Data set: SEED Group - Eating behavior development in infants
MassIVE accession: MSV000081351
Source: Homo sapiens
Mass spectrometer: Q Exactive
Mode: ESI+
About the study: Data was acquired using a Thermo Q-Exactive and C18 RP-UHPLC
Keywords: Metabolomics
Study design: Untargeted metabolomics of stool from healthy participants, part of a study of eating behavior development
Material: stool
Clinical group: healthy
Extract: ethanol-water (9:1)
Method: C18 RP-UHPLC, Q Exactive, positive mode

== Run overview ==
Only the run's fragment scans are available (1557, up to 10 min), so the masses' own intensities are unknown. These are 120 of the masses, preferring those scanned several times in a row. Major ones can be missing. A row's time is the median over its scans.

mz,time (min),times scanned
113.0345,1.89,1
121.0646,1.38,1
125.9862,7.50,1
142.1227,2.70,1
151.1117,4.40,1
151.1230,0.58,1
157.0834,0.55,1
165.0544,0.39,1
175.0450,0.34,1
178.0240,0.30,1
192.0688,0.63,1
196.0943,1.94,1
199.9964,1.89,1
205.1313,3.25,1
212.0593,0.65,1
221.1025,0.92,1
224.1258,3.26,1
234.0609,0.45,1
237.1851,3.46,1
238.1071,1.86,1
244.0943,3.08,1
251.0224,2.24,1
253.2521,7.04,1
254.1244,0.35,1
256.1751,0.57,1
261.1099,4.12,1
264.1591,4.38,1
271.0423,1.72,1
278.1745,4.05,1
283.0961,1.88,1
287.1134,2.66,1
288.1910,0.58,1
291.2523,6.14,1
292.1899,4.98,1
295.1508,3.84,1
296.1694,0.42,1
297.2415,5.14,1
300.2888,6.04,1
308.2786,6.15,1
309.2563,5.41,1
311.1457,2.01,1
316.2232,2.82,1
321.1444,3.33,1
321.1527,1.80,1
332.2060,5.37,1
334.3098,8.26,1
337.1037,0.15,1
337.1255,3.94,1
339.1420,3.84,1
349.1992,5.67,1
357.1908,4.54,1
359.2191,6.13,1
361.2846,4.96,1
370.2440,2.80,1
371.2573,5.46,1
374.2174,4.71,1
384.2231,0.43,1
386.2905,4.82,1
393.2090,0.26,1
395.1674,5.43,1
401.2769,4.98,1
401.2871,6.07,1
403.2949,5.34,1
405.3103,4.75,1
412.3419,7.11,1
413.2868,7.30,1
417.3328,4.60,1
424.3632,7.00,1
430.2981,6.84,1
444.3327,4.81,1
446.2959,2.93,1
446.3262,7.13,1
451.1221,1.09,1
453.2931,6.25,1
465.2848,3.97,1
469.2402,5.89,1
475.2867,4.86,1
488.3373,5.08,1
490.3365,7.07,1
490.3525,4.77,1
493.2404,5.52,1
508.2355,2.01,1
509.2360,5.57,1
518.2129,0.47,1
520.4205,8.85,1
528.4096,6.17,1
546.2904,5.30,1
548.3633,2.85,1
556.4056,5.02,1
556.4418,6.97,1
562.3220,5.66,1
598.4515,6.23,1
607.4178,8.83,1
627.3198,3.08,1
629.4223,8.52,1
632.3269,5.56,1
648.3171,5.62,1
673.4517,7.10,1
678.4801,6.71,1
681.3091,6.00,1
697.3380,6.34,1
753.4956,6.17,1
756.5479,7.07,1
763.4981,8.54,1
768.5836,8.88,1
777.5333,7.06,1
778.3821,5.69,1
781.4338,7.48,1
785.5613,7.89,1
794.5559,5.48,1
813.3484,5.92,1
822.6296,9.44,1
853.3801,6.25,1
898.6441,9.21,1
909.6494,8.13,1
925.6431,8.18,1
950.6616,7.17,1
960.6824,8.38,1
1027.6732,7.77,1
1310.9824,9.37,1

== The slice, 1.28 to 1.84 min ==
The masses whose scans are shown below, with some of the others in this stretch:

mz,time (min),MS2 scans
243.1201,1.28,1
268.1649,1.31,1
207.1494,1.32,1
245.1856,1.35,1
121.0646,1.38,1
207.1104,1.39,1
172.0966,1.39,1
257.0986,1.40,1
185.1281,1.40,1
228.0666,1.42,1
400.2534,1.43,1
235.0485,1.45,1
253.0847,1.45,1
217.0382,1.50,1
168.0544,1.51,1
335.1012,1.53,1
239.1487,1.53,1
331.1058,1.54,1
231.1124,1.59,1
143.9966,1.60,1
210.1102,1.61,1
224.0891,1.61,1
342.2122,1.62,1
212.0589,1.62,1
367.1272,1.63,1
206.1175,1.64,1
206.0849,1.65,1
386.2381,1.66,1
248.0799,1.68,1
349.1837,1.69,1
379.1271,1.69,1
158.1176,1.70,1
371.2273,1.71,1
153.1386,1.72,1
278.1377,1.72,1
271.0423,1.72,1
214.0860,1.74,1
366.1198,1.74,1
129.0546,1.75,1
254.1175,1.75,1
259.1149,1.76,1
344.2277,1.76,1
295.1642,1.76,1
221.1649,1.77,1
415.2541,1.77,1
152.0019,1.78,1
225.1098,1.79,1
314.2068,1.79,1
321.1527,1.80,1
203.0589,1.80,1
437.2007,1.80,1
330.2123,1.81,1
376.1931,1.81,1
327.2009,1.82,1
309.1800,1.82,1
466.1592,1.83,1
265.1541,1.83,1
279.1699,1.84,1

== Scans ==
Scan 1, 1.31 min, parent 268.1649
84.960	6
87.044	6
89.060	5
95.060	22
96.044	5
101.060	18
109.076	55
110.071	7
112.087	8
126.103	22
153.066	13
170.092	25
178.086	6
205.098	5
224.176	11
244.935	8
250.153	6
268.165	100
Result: C13H22N3O3+; most likely C13H21N3O3 as [M+H]+. No structure assigned.
Peaks:
- 87.044 C4H7O2+
- 95.060 C5H7N2+
- 96.044 C5H6NO+
- 101.060 C5H9O2+
- 109.076 C6H9N2+
- 110.071 C5H8N3+
- 112.087 C5H10N3+
- 126.103 C6H12N3+
- 153.066 C7H9N2O2+
- 170.092 C7H12N3O2+ loss of C6H10O
- 178.086 C10H12NO2+ loss of C3H10N2O
- 205.098 C11H13N2O2+
- 224.176 C12H22N3O+ loss of CO2
- 268.165 precursor

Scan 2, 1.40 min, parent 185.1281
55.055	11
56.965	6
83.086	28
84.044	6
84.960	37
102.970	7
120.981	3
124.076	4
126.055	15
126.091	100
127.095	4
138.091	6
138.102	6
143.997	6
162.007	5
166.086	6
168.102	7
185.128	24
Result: Ion formula C9H17N2O2+; adduct and structure open. This ion alone may not settle the call.
Peaks:
- 55.055 C4H7+
- 83.086 C6H11+
- 84.044 C4H6NO+
- 126.055 C6H8NO2+ loss of C3H9N
- 126.091 C7H12NO+ loss of C2H5NO
- 138.091 C8H12NO+ loss of CH5NO
- 168.102 C9H14NO2+ loss of NH3
- 185.128 precursor

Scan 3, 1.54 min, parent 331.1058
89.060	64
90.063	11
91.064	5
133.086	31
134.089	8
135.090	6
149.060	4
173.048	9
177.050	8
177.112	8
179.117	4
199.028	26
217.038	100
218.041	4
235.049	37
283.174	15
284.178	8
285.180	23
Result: By mass alone: 89.060 C4H9O2+.

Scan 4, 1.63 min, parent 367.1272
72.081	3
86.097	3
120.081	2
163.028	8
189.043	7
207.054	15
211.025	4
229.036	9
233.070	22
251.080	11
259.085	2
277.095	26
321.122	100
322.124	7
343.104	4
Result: Neutral losses: CH2O2 to 321.122. Formula candidates: C12H23N4O7S+, score 0.18.

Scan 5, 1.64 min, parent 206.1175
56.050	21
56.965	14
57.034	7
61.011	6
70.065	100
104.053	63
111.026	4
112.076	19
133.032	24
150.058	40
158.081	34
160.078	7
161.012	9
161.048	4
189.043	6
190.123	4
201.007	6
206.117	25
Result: Ion formula C12H16NO2+; adduct and structure open. This scan alone may not settle the call. Much of the strong signal is not assigned to this ion.

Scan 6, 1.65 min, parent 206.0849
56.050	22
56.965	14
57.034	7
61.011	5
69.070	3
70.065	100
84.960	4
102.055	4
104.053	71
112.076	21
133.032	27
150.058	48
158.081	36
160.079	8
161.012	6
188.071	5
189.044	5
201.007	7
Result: C8H16NO3S+; most likely C8H15NO3S as [M+H]+. No structure assigned.
Peaks:
- 56.050 C3H6N+
- 57.034 C3H5O+
- 61.011 C2H5S+
- 70.065 C4H8N+
- 104.053 C4H10NS+
- 112.076 C6H10NO+ loss of C2H6O2S
- 133.032 C5H9O2S+ loss of C3H7NO
- 150.058 C5H12NO2S+ loss of C3H4O
- 158.081 C7H12NO3+ loss of CH4S
- 160.079 C7H14NOS+ loss of CH2O2
Ranked candidates for C8H15NO3S [M+H]+:
- 0.17 N-propanoyl-methionine, CCC(=O)NC(CCSC)C(=O)O
- 0.83 none of these

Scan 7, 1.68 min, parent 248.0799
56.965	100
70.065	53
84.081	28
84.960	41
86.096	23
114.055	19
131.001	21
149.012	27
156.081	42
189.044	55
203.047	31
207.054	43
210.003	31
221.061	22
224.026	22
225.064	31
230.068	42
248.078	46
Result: By mass alone: 156.081 C11H10N+, 114.055 C5H8NO2+, 86.096 C5H12N+, 84.081 C5H10N+, 70.065 C4H8N+.

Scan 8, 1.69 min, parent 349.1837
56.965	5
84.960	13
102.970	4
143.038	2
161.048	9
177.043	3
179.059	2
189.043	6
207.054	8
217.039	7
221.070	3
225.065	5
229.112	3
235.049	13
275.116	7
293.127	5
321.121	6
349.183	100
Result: Best ion formula, uncertain: C14H30NaO8+. This ion alone may not settle the call.

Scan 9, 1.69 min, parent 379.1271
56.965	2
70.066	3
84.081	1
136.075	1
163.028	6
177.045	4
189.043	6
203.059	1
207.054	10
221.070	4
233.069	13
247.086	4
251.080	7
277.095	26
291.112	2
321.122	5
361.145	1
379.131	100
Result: Reads as metal adduct ion.

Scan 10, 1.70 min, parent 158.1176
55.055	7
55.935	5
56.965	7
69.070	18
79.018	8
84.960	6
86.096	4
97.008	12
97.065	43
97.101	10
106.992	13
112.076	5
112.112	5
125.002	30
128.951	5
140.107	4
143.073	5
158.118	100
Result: C8H16NO2+; most likely C8H15NO2 as [M+H]+. No structure assigned.
Peaks:
- 55.055 C4H7+
- 69.070 C5H9+ loss of C3H7NO2
- 79.018 C5H3O+
- 86.096 C5H12N+ loss of C3H4O2
- 97.065 C6H9O+ loss of C2H7NO
- 97.101 C7H13+ loss of CH3NO2
- 112.076 C6H10NO+ loss of C2H6O
- 112.112 C7H14N+ loss of CH2O2
- 140.107 C8H14NO+ loss of H2O
- 158.118 precursor

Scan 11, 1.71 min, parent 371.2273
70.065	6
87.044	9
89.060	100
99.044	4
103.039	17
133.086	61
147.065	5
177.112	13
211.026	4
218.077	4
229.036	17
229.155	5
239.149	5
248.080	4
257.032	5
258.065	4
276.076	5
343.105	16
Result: [M+H]+ of C16H34O9, probably Octaethylene glycol, OCCOCCOCCOCCOCCOCCOCCOCCO. Class: Organooxygen compounds.
Peaks:
- 87.044 C4H7O2+
- 89.060 C4H9O2+ (piece *CCOCCO)
- 103.039 C4H7O3+
- 147.065 C6H11O4+
- 177.112 C8H17O4+ (piece *CCOCCOCCOCCO)
- 239.149 C10H23O6+ (piece *OCCOCCOCCOCCOCCO)
Ranked candidates for C16H34O9 [M+H]+:
- 0.83 Octaethylene glycol, OCCOCCOCCOCCOCCOCCOCCOCCO
- 0.17 none of these

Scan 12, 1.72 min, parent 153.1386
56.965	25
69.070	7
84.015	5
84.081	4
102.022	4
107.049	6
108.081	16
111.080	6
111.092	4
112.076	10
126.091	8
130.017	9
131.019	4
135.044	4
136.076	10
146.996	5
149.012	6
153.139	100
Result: Ion formula C9H17N2+; adduct and structure open.

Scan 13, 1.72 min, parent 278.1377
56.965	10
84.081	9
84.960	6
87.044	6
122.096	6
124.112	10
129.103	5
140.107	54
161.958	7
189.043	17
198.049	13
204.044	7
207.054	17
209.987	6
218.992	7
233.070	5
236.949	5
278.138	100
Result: Best ion formula, uncertain: C15H20NO4+.

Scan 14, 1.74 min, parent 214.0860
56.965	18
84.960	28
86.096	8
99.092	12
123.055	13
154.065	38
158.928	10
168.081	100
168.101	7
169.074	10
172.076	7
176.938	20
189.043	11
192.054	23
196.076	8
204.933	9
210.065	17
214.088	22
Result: Ion formula C13H12NO2+; adduct and structure open.

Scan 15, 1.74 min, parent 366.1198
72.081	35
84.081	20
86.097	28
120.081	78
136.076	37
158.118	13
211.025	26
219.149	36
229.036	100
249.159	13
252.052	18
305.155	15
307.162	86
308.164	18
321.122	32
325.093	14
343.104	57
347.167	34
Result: By mass alone: 158.118 C8H16NO2+, 136.076 C8H10NO+, 120.081 C8H10N+, 86.097 C5H12N+, 84.081 C5H10N+, 72.081 C4H10N+.

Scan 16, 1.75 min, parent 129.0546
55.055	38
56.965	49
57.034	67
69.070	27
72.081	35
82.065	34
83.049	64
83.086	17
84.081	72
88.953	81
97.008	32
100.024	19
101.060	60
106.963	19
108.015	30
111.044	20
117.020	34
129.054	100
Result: Neutral losses: H2O to 111.044, CO to 101.060, CH2O2 to 83.049, C2H2O3 to 55.055. By mass alone: 111.044 C6H7O2+, 101.060 C5H9O2+, 83.049 C5H7O+, 69.070 C5H9+, 57.034 C3H5O+, 55.055 C4H7+.

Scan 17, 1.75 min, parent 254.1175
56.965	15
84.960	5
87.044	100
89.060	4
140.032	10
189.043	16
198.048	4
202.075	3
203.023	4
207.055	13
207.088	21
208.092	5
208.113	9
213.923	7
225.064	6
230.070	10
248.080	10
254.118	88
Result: Best ion formula, uncertain: C16H16NO2+. This ion alone may not settle the call.
Peaks:
- 87.044 C4H7O2+
- 208.113 C15H14N+ loss of CH2O2
- 254.118 precursor

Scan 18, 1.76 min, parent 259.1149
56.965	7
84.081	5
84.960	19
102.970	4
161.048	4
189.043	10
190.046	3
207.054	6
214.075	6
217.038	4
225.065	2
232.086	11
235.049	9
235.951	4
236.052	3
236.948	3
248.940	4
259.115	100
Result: By mass alone: 84.081 C5H10N+.

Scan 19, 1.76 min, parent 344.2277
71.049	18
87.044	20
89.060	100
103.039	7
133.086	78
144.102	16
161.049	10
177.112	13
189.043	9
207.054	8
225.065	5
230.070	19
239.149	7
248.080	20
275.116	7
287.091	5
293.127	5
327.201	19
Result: C14H30O8, seen as [M+NH4]+; assigned to heptaethylene glycol, OCCOCCOCCOCCOCCOCCOCCO.
Peaks:
- 71.049 C4H7O+
- 87.044 C4H7O2+
- 89.060 C4H9O2+ (piece *CCOCCO)
- 103.039 C4H7O3+
- 177.112 C8H17O4+ (piece *CCOCCOCCOCCO)
- 239.149 C10H23O6+ (piece *OCCOCCOCCOCCOCCO)
- 327.201 C14H31O8+ loss of NH3
Ranked candidates for C14H30O8 [M+NH4]+:
- 1.00 heptaethylene glycol, OCCOCCOCCOCCOCCOCCOCCO
- 0.00 none of these

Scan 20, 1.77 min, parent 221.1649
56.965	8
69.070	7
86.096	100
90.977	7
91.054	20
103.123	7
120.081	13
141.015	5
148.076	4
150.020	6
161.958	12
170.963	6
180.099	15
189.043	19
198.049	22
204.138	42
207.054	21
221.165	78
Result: C13H21N2O+; most likely C13H20N2O as [M+H]+. No structure assigned. This scan alone may not settle the call.
Peaks:
- 69.070 C5H9+
- 86.096 C5H12N+
- 91.054 C7H7+
- 103.123 C5H15N2+
- 120.081 C8H10N+
- 148.076 C9H10NO+ loss of C4H11N
- 204.138 C13H18NO+ loss of NH3
- 221.165 precursor
Ranked candidates for C13H20N2O [M+H]+:
- 0.20 N-(5-aminopentyl)-2-phenylacetamide, NCCCCCNC(=O)Cc1ccccc1 (in silico)
- 0.80 none of these

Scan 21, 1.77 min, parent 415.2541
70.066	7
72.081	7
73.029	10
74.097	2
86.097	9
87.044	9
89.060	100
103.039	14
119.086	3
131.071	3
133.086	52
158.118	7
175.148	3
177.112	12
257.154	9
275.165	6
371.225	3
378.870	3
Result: Tentatively Nonaethylene glycol, OCCOCCOCCOCCOCCOCCOCCOCCOCCO (C18H38O10, [M+H]+).
Peaks:
- 73.029 C3H5O2+
- 87.044 C4H7O2+
- 89.060 C4H9O2+
- 103.039 C4H7O3+
- 177.112 C8H17O4+
Ranked candidates for C18H38O10 [M+H]+:
- 0.61 Nonaethylene glycol, OCCOCCOCCOCCOCCOCCOCCOCCOCCO
- 0.39 none of these

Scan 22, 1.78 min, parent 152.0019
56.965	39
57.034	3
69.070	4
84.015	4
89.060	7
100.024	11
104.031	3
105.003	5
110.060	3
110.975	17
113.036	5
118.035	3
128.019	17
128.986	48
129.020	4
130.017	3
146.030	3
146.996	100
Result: Reads as metal adduct ion.

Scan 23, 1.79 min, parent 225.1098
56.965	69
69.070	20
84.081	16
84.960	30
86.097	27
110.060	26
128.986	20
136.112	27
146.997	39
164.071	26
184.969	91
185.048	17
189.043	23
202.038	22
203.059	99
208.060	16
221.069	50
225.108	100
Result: By mass alone: 86.097 C5H12N+, 84.081 C5H10N+, 69.070 C5H9+.

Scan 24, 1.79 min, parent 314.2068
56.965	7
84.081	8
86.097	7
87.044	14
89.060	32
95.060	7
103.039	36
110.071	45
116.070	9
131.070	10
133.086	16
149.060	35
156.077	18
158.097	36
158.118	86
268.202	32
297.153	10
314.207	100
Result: Ion formula C15H28N3O4+; adduct and structure open.
Peaks:
- 84.081 C5H10N+
- 86.097 C5H12N+
- 87.044 C4H7O2+
- 95.060 C5H7N2+
- 103.039 C4H7O3+
- 110.071 C5H8N3+
- 116.070 C5H10NO2+
- 131.070 C6H11O3+
- 149.060 C9H9O2+
- 156.077 C6H10N3O2+
- 158.097 C11H12N+
- 158.118 C8H16NO2+
- 268.202 C14H26N3O2+ loss of CH2O2
- 314.207 precursor

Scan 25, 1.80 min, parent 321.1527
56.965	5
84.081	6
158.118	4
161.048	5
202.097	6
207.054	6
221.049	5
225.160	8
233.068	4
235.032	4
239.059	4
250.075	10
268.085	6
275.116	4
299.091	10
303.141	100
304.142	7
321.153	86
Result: Likely calcium adduct ion: CaC12H29N2O3S+.

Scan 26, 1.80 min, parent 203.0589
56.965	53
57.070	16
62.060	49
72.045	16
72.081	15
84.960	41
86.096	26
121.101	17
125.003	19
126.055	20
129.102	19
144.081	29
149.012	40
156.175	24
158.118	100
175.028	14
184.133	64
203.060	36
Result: Neutral losses: C2H4 to 175.028. By mass alone: 126.055 C6H8NO2+, 86.096 C5H12N+, 72.081 C4H10N+, 72.045 C3H6NO+, 62.060 C2H8NO+, 57.070 C4H9+.

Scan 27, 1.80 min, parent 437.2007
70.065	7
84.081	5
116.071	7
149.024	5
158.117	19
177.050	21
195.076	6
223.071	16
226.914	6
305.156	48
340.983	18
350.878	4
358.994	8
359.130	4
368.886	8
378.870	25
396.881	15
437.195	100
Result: By mass alone: 116.071 C5H10NO2+, 84.081 C5H10N+, 70.065 C4H8N+.

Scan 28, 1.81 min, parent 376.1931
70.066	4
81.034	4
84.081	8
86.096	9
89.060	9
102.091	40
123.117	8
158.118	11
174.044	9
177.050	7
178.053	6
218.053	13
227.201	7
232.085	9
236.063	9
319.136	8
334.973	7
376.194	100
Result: Best ion formula, uncertain: C15H31NNaO8+. This ion alone may not settle the call.
Peaks:
- 70.066 C4H8N+
- 81.034 C5H5O+
- 84.081 C5H10N+
- 86.096 C5H12N+
- 89.060 C4H9O2+
- 102.091 C5H12NO+
- 123.117 C9H15+
- 158.118 C8H16NO2+
- 227.201 C14H27O2+
- 319.136 C12H24NaO8+ loss of C3H7N
- 376.194 precursor

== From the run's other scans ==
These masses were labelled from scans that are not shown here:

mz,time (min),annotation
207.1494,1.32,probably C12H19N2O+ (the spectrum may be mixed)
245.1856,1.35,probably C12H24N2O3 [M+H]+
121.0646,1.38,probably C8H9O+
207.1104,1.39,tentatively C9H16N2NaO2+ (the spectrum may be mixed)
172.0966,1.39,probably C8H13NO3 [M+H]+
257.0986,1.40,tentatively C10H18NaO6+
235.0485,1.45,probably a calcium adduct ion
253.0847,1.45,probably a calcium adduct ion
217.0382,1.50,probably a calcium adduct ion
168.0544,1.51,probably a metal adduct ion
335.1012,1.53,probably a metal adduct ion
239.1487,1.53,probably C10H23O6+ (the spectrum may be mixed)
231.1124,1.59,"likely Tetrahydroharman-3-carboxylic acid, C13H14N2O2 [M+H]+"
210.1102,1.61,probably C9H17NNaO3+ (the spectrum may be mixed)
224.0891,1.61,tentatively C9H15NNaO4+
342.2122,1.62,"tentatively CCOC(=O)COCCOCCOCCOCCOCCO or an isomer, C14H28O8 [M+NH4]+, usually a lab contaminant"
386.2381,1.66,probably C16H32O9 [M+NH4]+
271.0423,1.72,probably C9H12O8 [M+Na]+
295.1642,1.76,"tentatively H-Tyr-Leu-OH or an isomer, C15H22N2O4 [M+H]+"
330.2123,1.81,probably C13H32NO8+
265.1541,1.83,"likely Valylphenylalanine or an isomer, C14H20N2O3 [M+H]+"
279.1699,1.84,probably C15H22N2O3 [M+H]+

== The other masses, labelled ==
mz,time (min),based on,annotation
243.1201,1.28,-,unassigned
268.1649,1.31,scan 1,probably C13H21N3O3 [M+H]+
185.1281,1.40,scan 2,probably C9H17N2O2+
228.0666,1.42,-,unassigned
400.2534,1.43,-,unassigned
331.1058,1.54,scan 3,unassigned
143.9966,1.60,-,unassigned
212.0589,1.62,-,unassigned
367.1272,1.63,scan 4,unassigned
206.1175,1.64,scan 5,probably C12H16NO2+ (the spectrum may be mixed)
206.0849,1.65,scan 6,probably C8H15NO3S [M+H]+
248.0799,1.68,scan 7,unassigned
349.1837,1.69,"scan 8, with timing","probably [M+Na]+ of the molecule that gives 344.2277 (heptaethylene glycol), usually a lab contaminant"
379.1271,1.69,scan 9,probably a metal adduct ion
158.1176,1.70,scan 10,probably C8H15NO2 [M+H]+
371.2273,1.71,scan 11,"likely Octaethylene glycol, C16H34O9 [M+H]+, usually a lab contaminant"
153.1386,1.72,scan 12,probably C9H17N2+
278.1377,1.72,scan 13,tentatively C15H20NO4+
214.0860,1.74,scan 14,probably C13H12NO2+
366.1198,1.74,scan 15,unassigned
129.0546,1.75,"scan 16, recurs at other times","unassigned (perhaps background, or a peak's tail)"
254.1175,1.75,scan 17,tentatively C16H16NO2+
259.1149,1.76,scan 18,unassigned
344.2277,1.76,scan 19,"heptaethylene glycol, C14H30O8 [M+NH4]+, usually a lab contaminant"
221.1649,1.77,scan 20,probably C13H20N2O [M+H]+
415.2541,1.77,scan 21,"tentatively Nonaethylene glycol, C18H38O10 [M+H]+, usually a lab contaminant"
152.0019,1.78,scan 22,probably a metal adduct ion
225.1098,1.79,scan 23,unassigned
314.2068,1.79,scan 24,C15H28N3O4+
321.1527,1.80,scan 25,probably a calcium adduct ion
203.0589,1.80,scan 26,unassigned
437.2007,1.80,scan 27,unassigned
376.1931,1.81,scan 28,tentatively C15H31NNaO8+
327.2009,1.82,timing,"probably [M+H]+ of the molecule that gives 344.2277 (heptaethylene glycol), usually a lab contaminant"
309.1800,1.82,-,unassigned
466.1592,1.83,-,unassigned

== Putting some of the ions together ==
- At 1.76 min, 3 masses probably come from one molecule, heptaethylene glycol (C14H30O8), usually a lab contaminant: 344.2277 [M+NH4]+, 327.2009 [M+H]+ and 349.1837 [M+Na]+.